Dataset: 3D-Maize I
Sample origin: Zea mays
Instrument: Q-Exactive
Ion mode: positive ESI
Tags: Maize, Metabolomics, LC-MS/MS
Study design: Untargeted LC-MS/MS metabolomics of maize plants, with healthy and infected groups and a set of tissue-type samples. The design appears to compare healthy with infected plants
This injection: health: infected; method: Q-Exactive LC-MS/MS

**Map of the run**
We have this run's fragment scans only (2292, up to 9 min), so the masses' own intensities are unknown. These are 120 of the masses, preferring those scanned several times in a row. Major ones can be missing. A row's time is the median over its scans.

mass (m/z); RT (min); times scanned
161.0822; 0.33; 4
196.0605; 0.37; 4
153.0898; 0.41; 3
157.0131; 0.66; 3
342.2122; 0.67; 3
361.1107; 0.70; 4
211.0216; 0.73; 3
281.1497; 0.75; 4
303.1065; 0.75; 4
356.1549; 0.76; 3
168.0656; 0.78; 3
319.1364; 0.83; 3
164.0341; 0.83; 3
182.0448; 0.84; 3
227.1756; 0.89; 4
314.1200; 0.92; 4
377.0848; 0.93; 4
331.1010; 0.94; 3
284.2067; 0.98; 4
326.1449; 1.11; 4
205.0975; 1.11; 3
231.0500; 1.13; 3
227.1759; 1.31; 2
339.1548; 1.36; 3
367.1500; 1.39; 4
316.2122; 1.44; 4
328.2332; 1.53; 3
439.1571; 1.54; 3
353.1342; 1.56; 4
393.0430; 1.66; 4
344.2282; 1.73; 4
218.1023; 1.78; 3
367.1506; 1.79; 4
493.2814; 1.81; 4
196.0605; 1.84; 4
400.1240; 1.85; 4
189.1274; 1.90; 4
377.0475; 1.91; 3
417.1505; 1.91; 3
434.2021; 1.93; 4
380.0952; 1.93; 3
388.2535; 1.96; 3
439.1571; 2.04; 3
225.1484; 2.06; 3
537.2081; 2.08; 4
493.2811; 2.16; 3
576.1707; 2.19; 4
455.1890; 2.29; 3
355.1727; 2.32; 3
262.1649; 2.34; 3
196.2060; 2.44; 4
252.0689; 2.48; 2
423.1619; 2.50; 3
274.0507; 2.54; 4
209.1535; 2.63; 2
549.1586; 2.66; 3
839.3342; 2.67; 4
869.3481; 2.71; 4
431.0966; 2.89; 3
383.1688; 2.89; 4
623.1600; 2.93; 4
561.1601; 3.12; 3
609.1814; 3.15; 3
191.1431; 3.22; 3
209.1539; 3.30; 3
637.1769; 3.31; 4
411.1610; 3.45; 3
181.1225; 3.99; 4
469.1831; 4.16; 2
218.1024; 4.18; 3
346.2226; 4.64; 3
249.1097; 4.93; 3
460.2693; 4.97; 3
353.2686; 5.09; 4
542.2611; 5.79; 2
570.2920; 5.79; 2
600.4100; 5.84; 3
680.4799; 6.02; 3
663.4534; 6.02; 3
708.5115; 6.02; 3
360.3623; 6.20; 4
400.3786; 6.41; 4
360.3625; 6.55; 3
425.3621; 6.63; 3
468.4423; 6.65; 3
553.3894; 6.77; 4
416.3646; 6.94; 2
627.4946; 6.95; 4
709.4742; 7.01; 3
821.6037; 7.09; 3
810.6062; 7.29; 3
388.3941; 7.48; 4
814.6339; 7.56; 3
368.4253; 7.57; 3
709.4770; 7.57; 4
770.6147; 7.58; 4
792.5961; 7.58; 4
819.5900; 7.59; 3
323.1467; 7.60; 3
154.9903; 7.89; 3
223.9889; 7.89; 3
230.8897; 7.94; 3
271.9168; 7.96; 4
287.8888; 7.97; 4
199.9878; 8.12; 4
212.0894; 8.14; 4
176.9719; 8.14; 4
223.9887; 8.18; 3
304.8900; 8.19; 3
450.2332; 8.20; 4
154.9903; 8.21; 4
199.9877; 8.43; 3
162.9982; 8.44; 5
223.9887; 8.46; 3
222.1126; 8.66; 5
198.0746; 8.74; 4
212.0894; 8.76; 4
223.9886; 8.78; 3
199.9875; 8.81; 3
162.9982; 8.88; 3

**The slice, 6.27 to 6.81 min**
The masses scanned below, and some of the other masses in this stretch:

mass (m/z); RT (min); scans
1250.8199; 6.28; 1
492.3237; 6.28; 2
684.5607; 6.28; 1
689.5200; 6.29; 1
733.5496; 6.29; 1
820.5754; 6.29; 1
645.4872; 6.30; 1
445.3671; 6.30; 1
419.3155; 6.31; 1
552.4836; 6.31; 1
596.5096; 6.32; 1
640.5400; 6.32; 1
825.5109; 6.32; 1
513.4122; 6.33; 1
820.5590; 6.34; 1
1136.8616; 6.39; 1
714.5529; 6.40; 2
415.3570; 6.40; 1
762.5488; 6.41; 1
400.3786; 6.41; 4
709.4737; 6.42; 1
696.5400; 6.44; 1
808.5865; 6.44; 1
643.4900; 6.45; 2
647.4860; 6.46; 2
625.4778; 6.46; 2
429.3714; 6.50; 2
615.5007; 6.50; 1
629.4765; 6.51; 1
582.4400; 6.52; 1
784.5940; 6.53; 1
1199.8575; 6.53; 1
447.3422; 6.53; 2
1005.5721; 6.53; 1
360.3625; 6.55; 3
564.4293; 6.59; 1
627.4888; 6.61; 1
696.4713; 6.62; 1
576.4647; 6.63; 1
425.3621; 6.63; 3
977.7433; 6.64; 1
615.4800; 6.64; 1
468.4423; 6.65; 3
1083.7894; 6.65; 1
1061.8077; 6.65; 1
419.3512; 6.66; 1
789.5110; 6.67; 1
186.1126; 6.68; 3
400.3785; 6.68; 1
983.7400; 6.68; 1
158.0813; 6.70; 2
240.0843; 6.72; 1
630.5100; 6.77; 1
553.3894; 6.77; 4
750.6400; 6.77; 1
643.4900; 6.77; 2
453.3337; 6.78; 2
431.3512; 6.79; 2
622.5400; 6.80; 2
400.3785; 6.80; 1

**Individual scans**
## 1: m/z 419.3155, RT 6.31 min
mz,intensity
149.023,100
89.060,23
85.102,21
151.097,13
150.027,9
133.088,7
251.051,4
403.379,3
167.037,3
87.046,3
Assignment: C26H43O4+; most likely C26H42O4 as [M+H]+. No structure assigned. Confidence 0.94.
Fragment ions: 151.097 = C6H15O4+ | 149.023 = C8H5O3+ | 85.102 = C6H13+
Possible structures for C26H42O4 [M+H]+ (probability): 0.35 Diisononyl phthalate, CC(C)CCCCCCOC(=O)c1ccccc1C(=O)OCCCCCCC(C)C | 0.65 none of these

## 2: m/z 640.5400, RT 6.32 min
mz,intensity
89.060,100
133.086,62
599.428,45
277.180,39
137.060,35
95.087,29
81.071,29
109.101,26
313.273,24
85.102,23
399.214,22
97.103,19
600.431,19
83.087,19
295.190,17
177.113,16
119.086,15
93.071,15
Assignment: Tentatively CCCCCCCCCCCCCCCCCCOCCOCCOCCOCCOCCOCCOCCOCCO or a related isomer (C34H70O9, [M+NH4]+). Confidence 0.55. Likely class: Organooxygen compounds. This scan alone may not settle the call.
Fragment ions: 313.273 = C19H37O3+ | 295.190 = C17H27O4+ | 277.180 = C17H25O3+ | 137.060 = C8H9O2+ | 119.086 = C9H11+ | 109.101 = C8H13+ | 85.102 = C6H13+ | 81.071 = C6H9+

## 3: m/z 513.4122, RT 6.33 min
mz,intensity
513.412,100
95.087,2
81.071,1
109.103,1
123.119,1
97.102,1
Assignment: Ion formula C28H58NaO6+; adduct and structure open. Another ion of the same compound would help confirm this.

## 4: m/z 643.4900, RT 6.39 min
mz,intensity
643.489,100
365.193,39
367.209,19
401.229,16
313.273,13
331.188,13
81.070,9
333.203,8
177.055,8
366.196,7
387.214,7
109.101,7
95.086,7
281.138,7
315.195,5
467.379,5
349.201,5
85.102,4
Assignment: Ranked ion formulas (unconfirmed): C35H67N2O8+ 0.76; C38H68NaO6+ 0.09. If right, neutral C35H66N2O8, [M+H]+. If C35H67N2O8+: assigned product ions: 401.229 C19H33N2O7+, 387.214 C18H31N2O7+, 367.209 C15H31N2O8+, 365.193 C15H29N2O8+, 349.201 C20H29O5+, 333.203 C15H29N2O6+, 331.188 C15H27N2O6+, 315.195 C20H27O3+, 313.273 C19H37O3+, 281.138 C15H21O5+, 177.055 C10H9O3+, 109.101 C8H13+, 95.086 C7H11+, 85.102 C6H13+, 81.070 C6H9+.

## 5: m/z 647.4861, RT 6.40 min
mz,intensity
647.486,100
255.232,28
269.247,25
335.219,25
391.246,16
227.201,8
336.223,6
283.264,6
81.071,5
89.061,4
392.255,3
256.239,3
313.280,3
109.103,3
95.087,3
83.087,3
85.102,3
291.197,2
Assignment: C37H68NaO7+; most likely C37H68O7 as [M+Na]+. No structure assigned. Confidence 0.96.
Fragment ions: 647.486 = precursor | 391.246 = C21H36NaO5+ | 335.219 = C18H32NaO4+ | 291.197 = C18H27O3+ | 283.264 = C18H35O2+ | 269.247 = C17H33O2+ | 255.232 = C16H31O2+ | 227.201 = C14H27O2+ | 85.102 = C6H13+

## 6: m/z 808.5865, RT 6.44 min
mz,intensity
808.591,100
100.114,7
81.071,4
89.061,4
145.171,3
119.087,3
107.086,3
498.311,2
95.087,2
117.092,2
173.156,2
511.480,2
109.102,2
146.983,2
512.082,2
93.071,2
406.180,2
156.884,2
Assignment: Best ion formula, uncertain: C46H83NO8P+.

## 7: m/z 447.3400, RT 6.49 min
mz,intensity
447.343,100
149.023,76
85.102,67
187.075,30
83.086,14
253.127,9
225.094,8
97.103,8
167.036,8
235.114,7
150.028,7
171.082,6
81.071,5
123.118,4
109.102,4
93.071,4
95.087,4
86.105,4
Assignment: Fragments with one fitting formula: 109.102 C8H13+, 85.102 C6H13+, 83.086 C6H11+.

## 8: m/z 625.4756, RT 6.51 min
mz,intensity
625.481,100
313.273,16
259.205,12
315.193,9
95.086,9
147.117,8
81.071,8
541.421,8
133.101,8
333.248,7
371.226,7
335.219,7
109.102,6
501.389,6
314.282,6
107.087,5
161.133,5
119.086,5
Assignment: Fragments with one fitting formula: 161.133 C12H17+, 147.117 C11H15+, 133.101 C10H13+, 119.086 C9H11+, 109.102 C8H13+, 95.086 C7H11+, 81.071 C6H9+.

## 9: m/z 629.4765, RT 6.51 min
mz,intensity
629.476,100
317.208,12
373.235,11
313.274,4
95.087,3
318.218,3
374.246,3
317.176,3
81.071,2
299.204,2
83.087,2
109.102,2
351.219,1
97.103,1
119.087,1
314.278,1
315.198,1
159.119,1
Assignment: Best ion formula, uncertain: C37H66NaO6+.
Fragment ions: 629.476 = precursor | 373.235 = C21H34NaO4+ | 317.208 = C18H30NaO3+ | 317.176 = C19H25O4+ | 315.198 = C20H27O3+ | 313.274 = C19H37O3+

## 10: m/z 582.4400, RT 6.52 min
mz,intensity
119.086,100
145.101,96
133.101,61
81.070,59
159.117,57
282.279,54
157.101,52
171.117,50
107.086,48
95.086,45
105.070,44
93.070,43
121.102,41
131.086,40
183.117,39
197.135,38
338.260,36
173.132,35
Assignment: Best ion formula, uncertain: C30H64NO7S+. Another ion of the same compound would help confirm this. Confidence 0.88.
Fragment ions: 282.279 = C18H36NO+ | 197.135 = C12H21S+ | 183.117 = C14H15+ | 173.132 = C13H17+ | 171.117 = C13H15+ | 159.117 = C12H15+ | 157.101 = C12H13+ | 145.101 = C11H13+ | 133.101 = C10H13+ | 131.086 = C10H11+ | 121.102 = C9H13+ | 119.086 = C9H11+ | 107.086 = C8H11+ | 105.070 = C8H9+ | 95.086 = C7H11+ | 93.070 = C7H9+ | 81.070 = C6H9+

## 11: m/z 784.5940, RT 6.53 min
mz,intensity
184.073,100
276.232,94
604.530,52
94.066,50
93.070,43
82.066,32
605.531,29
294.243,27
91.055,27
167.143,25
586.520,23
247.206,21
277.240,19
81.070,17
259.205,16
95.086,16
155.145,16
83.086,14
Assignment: Neutral losses: C6H12O6 to 604.530. Fragments with one fitting formula: 95.086 C7H11+, 94.066 C6H8N+, 93.070 C7H9+, 91.055 C7H7+, 83.086 C6H11+, 82.066 C5H8N+, 81.070 C6H9+. Commonly read as 91.055 (benzyl or tropylium), though other structures fit.

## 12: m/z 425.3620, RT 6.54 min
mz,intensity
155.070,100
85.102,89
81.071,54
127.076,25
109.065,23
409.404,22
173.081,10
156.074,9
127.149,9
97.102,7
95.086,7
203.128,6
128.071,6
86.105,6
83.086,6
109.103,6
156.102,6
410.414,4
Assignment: [M+H]+ of C26H48O4, probably DINCH, CC(C)CCCCCCOC(=O)C1CCCCC1C(=O)OCCCCCCC(C)C. Confidence 0.79. Likely class: Fatty Acyls.
Fragment ions: 203.128 = C10H19O4+ | 173.081 = C8H13O4+ | 155.070 = C8H11O3+ | 127.149 = C9H19+ (piece *CCCCCCC(C)C) | 127.076 = C7H11O2+ | 109.065 = C7H9O+ | 97.102 = C7H13+ | 95.086 = C7H11+ | 85.102 = C6H13+ (piece *CCCC(C)C) | 83.086 = C6H11+ | 81.071 = C6H9+
Possible structures for C26H48O4 [M+H]+ (probability): 0.79 DINCH, CC(C)CCCCCCOC(=O)C1CCCCC1C(=O)OCCCCCCC(C)C | 0.04 dinonyl cyclohexane-1,2-dicarboxylate, CCCCCCCCCOC(=O)C1CCCCC1C(=O)OCCCCCCCCC | 0.17 none of these

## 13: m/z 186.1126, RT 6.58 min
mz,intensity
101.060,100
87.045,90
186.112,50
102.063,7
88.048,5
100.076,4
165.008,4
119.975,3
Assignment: Ion formula C9H16NO3+; adduct and structure open. Confidence 0.99.
Fragment ions: 186.112 = precursor | 101.060 = C5H9O2+ loss of C4H7NO | 100.076 = C5H10NO+ loss of C4H6O2 | 87.045 = C4H7O2+ loss of C5H9NO

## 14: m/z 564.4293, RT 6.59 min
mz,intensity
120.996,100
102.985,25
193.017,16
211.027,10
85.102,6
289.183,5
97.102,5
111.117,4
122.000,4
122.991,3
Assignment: C30H62NO6S+; most likely C30H58O6S as [M+NH4]+. No structure assigned. Confidence 0.82.
Fragment ions: 289.183 = C15H29O3S+ | 211.027 = C6H11O6S+ | 193.017 = C6H9O5S+ | 120.996 = C3H5O3S+ | 111.117 = C8H15+ | 102.985 = C3H3O2S+ | 97.102 = C7H13+ | 85.102 = C6H13+
Possible structures for C30H58O6S [M+NH4]+ (probability): 0.46 Propanoic acid, 3,3'-sulfonylbis-, didodecyl ester, CCCCCCCCCCCCOC(=O)CCS(=O)(=O)CCC(=O)OCCCCCCCCCCCC | 0.54 none of these

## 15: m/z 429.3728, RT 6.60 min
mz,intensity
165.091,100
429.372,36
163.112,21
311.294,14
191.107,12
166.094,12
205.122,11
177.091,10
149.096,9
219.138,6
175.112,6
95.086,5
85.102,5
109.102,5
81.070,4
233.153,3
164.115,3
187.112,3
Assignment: Ion formula C29H49O2+; adduct and structure open. Confidence 0.98.
Fragment ions: 429.372 = precursor | 311.294 = C20H39O2+ | 219.138 = C14H19O2+ | 205.122 = C13H17O2+ | 191.107 = C12H15O2+ | 177.091 = C11H13O2+ | 175.112 = C12H15O+ | 165.091 = C10H13O2+ | 163.112 = C11H15O+ | 149.096 = C10H13O+ | 109.102 = C8H13+ | 95.086 = C7H11+ | 85.102 = C6H13+ | 81.070 = C6H9+

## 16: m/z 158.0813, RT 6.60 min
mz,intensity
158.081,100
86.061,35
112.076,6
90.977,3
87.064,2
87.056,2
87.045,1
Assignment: Ion formula C7H12NO3+; adduct and structure open. Confidence 1.00.
Fragment ions: 158.081 = precursor | 112.076 = C6H10NO+ loss of CH2O2 | 86.061 = C4H8NO+ loss of C3H4O2

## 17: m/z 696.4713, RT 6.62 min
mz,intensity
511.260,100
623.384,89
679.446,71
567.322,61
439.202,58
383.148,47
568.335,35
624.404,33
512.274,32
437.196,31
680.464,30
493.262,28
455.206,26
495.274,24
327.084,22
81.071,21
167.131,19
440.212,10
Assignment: Neutral losses: NH3 to 679.446.

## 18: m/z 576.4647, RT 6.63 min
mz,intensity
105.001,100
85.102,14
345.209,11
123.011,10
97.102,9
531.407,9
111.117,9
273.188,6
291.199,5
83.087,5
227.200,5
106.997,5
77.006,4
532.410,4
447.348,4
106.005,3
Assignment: C32H66NO5S+; most likely C32H62O5S as [M+NH4]+. No structure assigned. Confidence 0.81. Likely class: Carboxylic acids and derivatives.
Fragment ions: 531.407 = C30H59O5S+ loss of C2H7N | 291.199 = C15H31O3S+ | 273.188 = C15H29O2S+ | 227.200 = C14H27O2+ | 123.011 = C3H7O3S+ | 111.117 = C8H15+ | 105.001 = C3H5O2S+ | 97.102 = C7H13+ | 85.102 = C6H13+ | 77.006 = C2H5OS+
Possible structures for C32H62O5S [M+NH4]+ (probability): 0.19 CCCCCCCCCCCCCCOC(=O)CCS(=O)CCC(=O)OCCCCCCCCCCCC (in silico) | 0.81 none of these

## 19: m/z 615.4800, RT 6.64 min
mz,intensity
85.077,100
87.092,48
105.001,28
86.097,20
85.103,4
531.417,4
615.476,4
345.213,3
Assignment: Fragments with one fitting formula: 87.092 C4H11N2+, 86.097 C5H12N+, 85.077 C4H9N2+. Commonly read as 86.097 (leucine or isoleucine immonium), though other structures fit.

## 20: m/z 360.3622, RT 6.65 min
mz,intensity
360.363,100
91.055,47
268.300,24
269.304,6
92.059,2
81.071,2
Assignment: Cetalkonium, CCCCCCCCCCCCCCCC[N+](C)(C)Cc1ccccc1 or a close isomer (C25H46N, [M]+). Confidence 0.96. Likely class: Benzene and substituted derivatives.
Fragment ions: 360.363 = precursor | 268.300 = C18H38N+ loss of C7H8 | 91.055 = C7H7+

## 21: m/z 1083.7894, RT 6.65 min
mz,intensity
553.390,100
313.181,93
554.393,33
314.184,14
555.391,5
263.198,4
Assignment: Best ion formula, uncertain: C60H116NaO10S2+. Another ion of the same compound would help confirm this. Much of the strong signal is not assigned to this ion.

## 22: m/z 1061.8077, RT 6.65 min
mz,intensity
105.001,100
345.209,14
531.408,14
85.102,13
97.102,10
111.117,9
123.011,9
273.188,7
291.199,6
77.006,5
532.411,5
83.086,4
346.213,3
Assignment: Best ion formula, uncertain: C60H117O10S2+. Confidence 0.58.
Fragment ions: 345.209 = C18H33O4S+ | 291.199 = C15H31O3S+ | 273.188 = C15H29O2S+ | 123.011 = C3H7O3S+ | 111.117 = C8H15+ | 105.001 = C3H5O2S+ | 97.102 = C7H13+ | 85.102 = C6H13+ | 83.086 = C6H11+ | 77.006 = C2H5OS+

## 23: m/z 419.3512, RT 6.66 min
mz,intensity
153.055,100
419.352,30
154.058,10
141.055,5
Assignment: C27H47O3+; most likely C27H46O3 as [M+H]+. No structure assigned. Confidence 0.91.
Fragment ions: 419.352 = precursor | 153.055 = C8H9O3+ | 141.055 = C7H9O3+
Possible structures for C27H46O3 [M+H]+ (probability): 0.08 CCCCCCCCCCCCCCCCCCCCC1=CC(=O)C=C(OC)C1=O (in silico) | 0.04 COc1c(O)cc(O)cc1CCC(C)CCCC(C)CCCC(C)CCC=C(C)C | 0.88 none of these

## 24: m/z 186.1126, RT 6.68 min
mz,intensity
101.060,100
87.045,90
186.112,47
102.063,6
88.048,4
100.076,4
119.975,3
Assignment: Ion formula C9H16NO3+; adduct and structure open. Confidence 0.99.
Fragment ions: 186.112 = precursor | 101.060 = C5H9O2+ loss of C4H7NO | 100.076 = C5H10NO+ loss of C4H6O2 | 87.045 = C4H7O2+ loss of C5H9NO

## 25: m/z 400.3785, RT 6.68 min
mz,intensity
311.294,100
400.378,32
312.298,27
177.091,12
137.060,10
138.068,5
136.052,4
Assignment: Tentatively 2-hydroxyethyl-dimethyl-(2-octadecanoyloxyethyl)azanium, CCCCCCCCCCCCCCCCCC(=O)OCC[N+](C)(C)CCO or a related isomer (C24H50NO3, [M]+). Confidence 0.57.
Fragment ions: 400.378 = precursor | 311.294 = C20H39O2+ loss of C4H11NO

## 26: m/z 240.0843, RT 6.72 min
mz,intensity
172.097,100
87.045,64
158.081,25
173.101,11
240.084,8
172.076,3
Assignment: C9H15NNaO5+; most likely C9H15NO5 as [M+Na]+. No structure assigned. Confidence 0.92. Likely class: Carboxylic acids and derivatives. Another ion of the same compound would help confirm this.
Fragment ions: 240.084 = precursor | 172.097 = C8H14NO3+ loss of CHNaO2 | 158.081 = C7H12NO3+ loss of C2H3NaO2 | 87.045 = C4H7O2+

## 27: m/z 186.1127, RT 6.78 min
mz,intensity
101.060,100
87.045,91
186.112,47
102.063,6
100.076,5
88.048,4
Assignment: Ion formula C9H16NO3+; adduct and structure open. Confidence 0.99.
Fragment ions: 186.112 = precursor | 101.060 = C5H9O2+ loss of C4H7NO | 100.076 = C5H10NO+ loss of C4H6O2 | 87.045 = C4H7O2+ loss of C5H9NO

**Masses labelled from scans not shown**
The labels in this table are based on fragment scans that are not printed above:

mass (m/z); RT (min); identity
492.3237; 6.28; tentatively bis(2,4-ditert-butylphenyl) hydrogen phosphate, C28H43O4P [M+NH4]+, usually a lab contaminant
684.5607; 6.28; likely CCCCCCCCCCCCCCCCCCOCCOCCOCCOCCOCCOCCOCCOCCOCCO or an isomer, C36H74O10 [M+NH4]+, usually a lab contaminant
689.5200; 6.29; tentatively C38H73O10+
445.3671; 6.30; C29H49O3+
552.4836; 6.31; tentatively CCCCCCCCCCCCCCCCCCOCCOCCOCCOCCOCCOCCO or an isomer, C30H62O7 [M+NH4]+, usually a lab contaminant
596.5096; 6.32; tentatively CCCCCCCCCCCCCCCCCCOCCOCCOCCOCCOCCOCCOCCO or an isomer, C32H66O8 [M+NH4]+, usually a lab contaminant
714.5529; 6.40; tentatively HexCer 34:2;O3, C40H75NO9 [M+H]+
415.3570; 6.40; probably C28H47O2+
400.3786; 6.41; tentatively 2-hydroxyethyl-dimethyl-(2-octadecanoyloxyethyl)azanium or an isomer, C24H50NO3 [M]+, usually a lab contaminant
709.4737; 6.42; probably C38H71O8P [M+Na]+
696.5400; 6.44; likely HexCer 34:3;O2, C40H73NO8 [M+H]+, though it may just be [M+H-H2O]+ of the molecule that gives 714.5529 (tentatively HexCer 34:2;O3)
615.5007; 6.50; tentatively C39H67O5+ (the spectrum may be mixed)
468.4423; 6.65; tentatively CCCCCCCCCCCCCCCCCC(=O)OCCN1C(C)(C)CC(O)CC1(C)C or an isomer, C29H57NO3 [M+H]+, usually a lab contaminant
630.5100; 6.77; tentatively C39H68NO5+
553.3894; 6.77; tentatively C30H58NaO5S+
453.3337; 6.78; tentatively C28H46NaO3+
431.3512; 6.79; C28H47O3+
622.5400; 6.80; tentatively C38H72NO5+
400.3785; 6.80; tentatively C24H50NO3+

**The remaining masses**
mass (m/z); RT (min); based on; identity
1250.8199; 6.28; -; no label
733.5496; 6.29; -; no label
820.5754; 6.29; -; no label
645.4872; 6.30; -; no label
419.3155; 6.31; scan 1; probably C26H42O4 [M+H]+
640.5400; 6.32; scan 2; tentatively CCCCCCCCCCCCCCCCCCOCCOCCOCCOCCOCCOCCOCCOCCO or an isomer, C34H70O9 [M+NH4]+, usually a lab contaminant
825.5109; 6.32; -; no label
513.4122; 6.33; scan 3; probably C28H58NaO6+
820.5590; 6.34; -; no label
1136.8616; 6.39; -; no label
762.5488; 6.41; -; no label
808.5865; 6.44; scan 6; tentatively C46H83NO8P+
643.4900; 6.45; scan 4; no label
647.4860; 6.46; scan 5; probably C37H68O7 [M+Na]+
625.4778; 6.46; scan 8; no label
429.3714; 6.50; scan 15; C29H49O2+
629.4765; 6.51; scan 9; tentatively C37H66NaO6+
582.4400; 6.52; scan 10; tentatively C30H64NO7S+
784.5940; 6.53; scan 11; no label
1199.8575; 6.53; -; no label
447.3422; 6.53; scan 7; no label
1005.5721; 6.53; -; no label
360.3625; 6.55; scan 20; Cetalkonium or an isomer, C25H46N [M]+, usually a lab contaminant
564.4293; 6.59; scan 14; probably C30H58O6S [M+NH4]+
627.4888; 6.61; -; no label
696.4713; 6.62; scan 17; no label
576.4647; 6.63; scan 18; probably C32H62O5S [M+NH4]+
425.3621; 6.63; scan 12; likely DINCH, C26H48O4 [M+H]+, usually a lab contaminant
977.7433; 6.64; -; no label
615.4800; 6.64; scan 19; no label
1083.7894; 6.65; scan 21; tentatively C60H116NaO10S2+ (the spectrum may be mixed)
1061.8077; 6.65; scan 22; tentatively C60H117O10S2+
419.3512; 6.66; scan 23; probably C27H46O3 [M+H]+
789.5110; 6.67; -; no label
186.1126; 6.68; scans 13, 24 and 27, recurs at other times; C9H16NO3+ (perhaps background, or a peak's tail)
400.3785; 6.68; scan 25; tentatively 2-hydroxyethyl-dimethyl-(2-octadecanoyloxyethyl)azanium or an isomer, C24H50NO3 [M]+, usually a lab contaminant
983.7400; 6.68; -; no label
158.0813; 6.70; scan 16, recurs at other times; C7H12NO3+ (perhaps background, or a peak's tail)
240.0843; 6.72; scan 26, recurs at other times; probably C9H15NO5 [M+Na]+ (perhaps background, or a peak's tail)
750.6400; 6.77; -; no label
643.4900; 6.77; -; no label